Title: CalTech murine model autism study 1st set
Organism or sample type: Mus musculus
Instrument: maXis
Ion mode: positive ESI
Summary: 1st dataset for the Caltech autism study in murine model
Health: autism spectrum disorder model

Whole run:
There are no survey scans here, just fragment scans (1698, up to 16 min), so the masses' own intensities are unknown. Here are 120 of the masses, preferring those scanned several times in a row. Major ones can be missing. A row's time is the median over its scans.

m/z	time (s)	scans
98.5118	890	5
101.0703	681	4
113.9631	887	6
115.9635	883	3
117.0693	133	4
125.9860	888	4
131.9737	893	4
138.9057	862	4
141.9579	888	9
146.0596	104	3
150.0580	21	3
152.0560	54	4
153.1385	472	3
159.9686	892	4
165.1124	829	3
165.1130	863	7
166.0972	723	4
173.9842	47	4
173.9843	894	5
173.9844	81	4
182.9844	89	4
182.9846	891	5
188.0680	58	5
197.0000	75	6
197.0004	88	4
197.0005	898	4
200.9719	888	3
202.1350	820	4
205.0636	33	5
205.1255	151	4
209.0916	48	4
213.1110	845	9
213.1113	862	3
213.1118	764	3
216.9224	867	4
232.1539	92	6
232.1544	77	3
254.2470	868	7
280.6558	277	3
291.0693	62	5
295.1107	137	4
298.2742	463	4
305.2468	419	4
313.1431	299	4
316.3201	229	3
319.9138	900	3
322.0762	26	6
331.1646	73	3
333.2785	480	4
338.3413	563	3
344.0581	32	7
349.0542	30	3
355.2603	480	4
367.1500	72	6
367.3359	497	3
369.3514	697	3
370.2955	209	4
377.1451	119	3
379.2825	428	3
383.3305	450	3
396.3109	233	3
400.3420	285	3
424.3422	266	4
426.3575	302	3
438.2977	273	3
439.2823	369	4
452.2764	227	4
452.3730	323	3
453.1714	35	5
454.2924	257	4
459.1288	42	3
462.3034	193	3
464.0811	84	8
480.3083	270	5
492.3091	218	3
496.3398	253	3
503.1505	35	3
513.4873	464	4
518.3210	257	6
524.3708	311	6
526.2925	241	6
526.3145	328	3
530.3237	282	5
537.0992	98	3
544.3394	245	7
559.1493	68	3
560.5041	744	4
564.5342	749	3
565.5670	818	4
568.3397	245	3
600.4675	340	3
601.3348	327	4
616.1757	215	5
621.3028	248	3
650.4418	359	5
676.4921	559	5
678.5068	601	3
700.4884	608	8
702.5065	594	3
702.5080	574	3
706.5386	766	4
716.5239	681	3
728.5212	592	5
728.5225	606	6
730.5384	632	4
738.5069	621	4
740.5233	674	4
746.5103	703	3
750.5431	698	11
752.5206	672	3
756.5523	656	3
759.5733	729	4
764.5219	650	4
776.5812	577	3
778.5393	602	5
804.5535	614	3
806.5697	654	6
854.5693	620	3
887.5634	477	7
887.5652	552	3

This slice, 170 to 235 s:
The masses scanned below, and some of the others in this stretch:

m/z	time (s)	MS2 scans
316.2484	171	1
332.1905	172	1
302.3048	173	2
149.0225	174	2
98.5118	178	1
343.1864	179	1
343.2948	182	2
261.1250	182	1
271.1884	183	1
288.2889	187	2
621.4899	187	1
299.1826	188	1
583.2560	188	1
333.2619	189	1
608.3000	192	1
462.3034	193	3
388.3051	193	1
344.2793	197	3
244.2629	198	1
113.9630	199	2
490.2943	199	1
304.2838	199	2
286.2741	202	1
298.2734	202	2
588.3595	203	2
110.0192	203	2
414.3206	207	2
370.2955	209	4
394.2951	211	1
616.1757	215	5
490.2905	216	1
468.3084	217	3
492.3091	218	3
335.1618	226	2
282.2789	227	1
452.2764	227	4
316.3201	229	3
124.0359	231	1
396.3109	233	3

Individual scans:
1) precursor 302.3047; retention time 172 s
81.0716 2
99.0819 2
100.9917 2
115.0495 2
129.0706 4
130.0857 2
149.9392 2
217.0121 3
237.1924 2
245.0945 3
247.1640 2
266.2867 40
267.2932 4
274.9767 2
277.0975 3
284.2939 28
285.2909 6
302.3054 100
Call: Best ion formula, uncertain: C18H40NO2+.

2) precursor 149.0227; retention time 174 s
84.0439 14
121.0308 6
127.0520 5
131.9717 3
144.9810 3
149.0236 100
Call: Best ion formula, uncertain: C8H5O3+. May be an in-source fragment.

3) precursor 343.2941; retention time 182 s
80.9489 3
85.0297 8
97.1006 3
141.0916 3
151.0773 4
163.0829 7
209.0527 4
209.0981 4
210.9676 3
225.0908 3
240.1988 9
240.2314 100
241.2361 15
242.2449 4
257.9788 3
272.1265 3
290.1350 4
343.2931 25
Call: Best ion formula, uncertain: C19H39N2O3+. (p = 0.56).
Peaks: 240.2314 = C15H30NO+; 343.2931 = C19H39N2O3+ precursor

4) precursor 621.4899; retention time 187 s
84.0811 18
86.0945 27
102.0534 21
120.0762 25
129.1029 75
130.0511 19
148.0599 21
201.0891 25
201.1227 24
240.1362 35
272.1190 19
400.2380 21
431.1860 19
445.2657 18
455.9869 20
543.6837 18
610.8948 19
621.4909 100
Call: Fragments with one fitting formula: 84.0811 C5H10N+. No confident formula. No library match.

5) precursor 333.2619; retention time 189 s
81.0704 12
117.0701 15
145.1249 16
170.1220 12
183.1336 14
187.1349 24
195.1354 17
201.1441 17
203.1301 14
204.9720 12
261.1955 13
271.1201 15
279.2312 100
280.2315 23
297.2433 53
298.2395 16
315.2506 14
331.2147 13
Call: Best ion formula, uncertain: C18H37O5+. This scan alone may not settle the call. Some main peaks are unassigned, so the spectrum may be mixed.

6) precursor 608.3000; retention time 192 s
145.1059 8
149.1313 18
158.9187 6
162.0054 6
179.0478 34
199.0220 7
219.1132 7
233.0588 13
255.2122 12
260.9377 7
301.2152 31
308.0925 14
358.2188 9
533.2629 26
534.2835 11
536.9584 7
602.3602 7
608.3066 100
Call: Fragments with one fitting formula: 149.1313 C11H17+. No confident formula. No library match.

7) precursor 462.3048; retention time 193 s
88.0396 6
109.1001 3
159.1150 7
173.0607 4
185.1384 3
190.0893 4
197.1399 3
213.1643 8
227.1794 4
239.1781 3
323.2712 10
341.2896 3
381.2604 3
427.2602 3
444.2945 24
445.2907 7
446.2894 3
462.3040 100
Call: Best ion formula, uncertain: C27H44NO3S+. This scan alone may not settle the call.

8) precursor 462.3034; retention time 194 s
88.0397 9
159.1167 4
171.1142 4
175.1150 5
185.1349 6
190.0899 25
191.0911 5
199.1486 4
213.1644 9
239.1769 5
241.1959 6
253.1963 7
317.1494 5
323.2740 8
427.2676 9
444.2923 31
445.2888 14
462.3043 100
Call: Best ion formula, uncertain: C27H44NO3S+. This scan alone may not settle the call.

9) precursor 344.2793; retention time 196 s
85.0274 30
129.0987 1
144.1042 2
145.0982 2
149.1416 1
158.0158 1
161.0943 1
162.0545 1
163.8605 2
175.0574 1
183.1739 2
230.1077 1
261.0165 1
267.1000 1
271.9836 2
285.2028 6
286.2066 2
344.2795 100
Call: The ion is C19H38NO4+. (p = 1.00). Class: Fatty Acyls.
Peaks: 85.0274 = C4H5O2+; 183.1739 = C12H23O+; 344.2795 = C19H38NO4+ precursor

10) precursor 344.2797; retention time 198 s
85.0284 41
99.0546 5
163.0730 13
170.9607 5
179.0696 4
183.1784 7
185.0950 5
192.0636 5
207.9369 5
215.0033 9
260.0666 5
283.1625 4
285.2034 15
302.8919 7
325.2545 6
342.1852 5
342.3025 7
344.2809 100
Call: Fragments with one fitting formula: 99.0546 C4H7N2O+, 85.0284 C4H5O2+. No confident formula. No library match.

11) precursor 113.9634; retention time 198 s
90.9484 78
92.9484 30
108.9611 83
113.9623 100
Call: Reads as inorganic or metal-containing ion. (p = 0.80)

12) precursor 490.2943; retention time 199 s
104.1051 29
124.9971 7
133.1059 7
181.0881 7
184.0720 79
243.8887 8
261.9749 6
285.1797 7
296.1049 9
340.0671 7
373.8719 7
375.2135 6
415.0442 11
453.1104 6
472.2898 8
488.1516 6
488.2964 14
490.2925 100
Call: A weak lead: LPC 16:3, C24H44NO7P, [M+H]+. (p = 0.56).
Peaks: 184.0720 = C5H15NO4P+; 490.2925 = C24H45NO7P+ precursor

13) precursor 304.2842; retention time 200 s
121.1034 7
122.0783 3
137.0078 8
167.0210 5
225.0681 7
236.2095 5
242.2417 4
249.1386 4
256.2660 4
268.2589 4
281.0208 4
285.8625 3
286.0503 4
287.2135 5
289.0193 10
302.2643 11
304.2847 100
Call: Best ion formula, uncertain: C17H38NO3+. This scan alone may not settle the call.

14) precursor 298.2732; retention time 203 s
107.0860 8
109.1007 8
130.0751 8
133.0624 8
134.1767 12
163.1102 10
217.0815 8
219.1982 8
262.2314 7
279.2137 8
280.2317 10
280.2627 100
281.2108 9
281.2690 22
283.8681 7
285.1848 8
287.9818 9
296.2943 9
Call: The ion is C18H36NO2+. (p = 0.97).
Peaks: 107.0860 = C8H11+; 109.1007 = C8H13+; 280.2627 = C18H34NO+ (H2O lost)

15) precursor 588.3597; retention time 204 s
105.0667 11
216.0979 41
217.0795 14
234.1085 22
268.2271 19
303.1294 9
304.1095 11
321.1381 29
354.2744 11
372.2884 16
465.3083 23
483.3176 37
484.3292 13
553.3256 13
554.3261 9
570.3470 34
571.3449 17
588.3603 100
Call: C27H50N5O9+; most likely C27H49N5O9 as [M+H]+. No structure assigned. (p = 0.78).
Candidates for C27H49N5O9 [M+H]+, with the chance of each: CCCCCCCCCCCCCC(=O)NCC(=O)NC(CO)C(=O)NC(CCC(N)=O)C(=O)NC(CO)C(=O)O (in silico) 0.10; other 0.90
Peaks: 216.0979 = C8H14N3O4+; 217.0795 = C6H11N5O4+•; 234.1085 = C8H16N3O5+; 268.2271 = C16H30NO2+; 303.1294 = C11H19N4O6+; 304.1095 = C6H18N5O9+; 354.2744 = C19H36N3O3+; 372.2884 = C24H38NO2+; 483.3176 = C24H43N4O6+; 570.3470 = C27H48N5O8+ (H2O lost); 588.3603 = C27H50N5O9+ precursor

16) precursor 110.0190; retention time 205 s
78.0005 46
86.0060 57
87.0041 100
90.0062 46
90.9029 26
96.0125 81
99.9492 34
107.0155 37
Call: Reads as inorganic or metal-containing ion. This scan alone may not settle the call. (p = 0.80)

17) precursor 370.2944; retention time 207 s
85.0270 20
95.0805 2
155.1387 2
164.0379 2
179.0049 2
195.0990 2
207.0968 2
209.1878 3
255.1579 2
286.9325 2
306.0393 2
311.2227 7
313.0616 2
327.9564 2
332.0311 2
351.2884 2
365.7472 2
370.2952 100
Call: The ion is C21H40NO4+.

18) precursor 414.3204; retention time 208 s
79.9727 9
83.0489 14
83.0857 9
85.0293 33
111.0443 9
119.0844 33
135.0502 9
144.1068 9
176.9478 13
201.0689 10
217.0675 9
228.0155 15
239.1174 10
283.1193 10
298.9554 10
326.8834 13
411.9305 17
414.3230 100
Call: Fragments with one fitting formula: 111.0443 C6H7O2+, 83.0857 C6H11+, 83.0489 C5H7O+. No confident formula. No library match.

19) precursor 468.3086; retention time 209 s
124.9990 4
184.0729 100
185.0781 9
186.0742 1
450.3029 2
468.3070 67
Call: The ion is C22H47NO7P+. (p = 1.00). Class: Glycerophospholipids.
Peaks: 184.0729 = C5H15NO4P+; 468.3070 = C22H47NO7P+ precursor

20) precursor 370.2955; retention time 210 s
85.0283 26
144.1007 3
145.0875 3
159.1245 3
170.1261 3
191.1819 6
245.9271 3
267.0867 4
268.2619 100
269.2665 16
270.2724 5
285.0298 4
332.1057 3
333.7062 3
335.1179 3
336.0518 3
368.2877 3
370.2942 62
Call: The ion is C21H40NO4+. This scan alone may not settle the call. (p = 0.95).
Peaks: 85.0283 = C4H5O2+; 268.2619 = C17H34NO+; 370.2942 = C21H40NO4+ precursor

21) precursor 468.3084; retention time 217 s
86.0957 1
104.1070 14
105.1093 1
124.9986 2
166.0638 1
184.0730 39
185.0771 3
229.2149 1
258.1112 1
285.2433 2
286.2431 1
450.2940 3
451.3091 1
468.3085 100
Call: LPC 14:0, C22H46NO7P, [M+H]+; lysophosphatidylcholine by its class-specific fragments.
Peaks: 104.1070 = C5H14NO+; 124.9986 = C2H6O4P+; 184.0730 = C5H15NO4P+; 468.3085 = C22H47NO7P+ precursor

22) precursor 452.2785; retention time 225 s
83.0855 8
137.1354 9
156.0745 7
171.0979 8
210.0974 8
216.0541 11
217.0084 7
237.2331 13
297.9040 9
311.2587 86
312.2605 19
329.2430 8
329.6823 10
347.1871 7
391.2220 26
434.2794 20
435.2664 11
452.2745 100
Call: Lipid: LPE 16:1 (C21H42NO7P, [M+H]+).
Peaks: 83.0855 = C6H11+; 216.0541 = C9H13O4P+•; 311.2587 = C19H35O3+; 391.2220 = C19H36O6P+ (C2H7NO lost); 452.2745 = C21H43NO7P+ precursor

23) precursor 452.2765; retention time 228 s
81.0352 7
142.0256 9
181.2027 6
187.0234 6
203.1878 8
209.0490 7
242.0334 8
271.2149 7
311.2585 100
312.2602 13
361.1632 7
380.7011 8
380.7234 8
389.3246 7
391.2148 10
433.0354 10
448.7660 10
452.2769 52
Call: Fragments are those of a lysophosphatidylethanolamine. Mass fits LPE 16:1, C21H42NO7P, as [M+H]+.
Peaks: 142.0256 = C2H9NO4P+; 311.2585 = C19H35O3+; 452.2769 = C21H43NO7P+ precursor

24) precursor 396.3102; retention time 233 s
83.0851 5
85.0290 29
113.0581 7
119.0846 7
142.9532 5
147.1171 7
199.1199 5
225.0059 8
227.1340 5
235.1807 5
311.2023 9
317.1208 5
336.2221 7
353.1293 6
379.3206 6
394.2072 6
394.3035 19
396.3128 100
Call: Fragments with one fitting formula: 147.1171 C11H15+, 119.0846 C9H11+, 83.0851 C6H11+. No confident formula. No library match.

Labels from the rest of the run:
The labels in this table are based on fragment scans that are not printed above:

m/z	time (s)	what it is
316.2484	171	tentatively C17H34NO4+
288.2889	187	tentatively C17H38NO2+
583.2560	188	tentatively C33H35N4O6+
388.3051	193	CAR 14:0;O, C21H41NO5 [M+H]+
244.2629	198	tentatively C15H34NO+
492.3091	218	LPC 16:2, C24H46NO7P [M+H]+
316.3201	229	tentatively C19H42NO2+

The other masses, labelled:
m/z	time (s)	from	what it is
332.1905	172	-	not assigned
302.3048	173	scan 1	tentatively C18H40NO2+
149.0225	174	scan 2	tentatively C8H5O3+
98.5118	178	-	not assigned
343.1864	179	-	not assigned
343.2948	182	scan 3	tentatively C19H39N2O3+
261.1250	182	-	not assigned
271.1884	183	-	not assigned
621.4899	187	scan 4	not assigned
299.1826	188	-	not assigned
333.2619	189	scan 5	tentatively C18H37O5+ (the spectrum may be mixed)
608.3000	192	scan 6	not assigned
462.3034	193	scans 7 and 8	tentatively C27H44NO3S+
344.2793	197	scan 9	C19H38NO4+
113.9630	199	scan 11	probably an inorganic or metal-containing ion
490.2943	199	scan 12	tentatively LPC 16:3, C24H44NO7P [M+H]+
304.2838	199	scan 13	tentatively C17H38NO3+
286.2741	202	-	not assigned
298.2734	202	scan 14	C18H36NO2+
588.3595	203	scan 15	probably C27H49N5O9 [M+H]+
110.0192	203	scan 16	probably an inorganic or metal-containing ion
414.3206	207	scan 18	not assigned
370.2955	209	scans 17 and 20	probably C21H40NO4+
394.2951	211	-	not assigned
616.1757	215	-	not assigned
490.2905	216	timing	probably [M+Na]+ of the molecule that gives 468.3084 (LPC 14:0)
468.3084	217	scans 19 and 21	LPC 14:0, C22H46NO7P [M+H]+
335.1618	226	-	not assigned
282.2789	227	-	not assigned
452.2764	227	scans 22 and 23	LPE 16:1, C21H42NO7P [M+H]+
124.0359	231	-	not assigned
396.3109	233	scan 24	not assigned

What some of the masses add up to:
- At 217 s, 2 masses probably come from one molecule, LPC 14:0 (C22H46NO7P): 468.3084 [M+H]+ and 490.2905 [M+Na]+.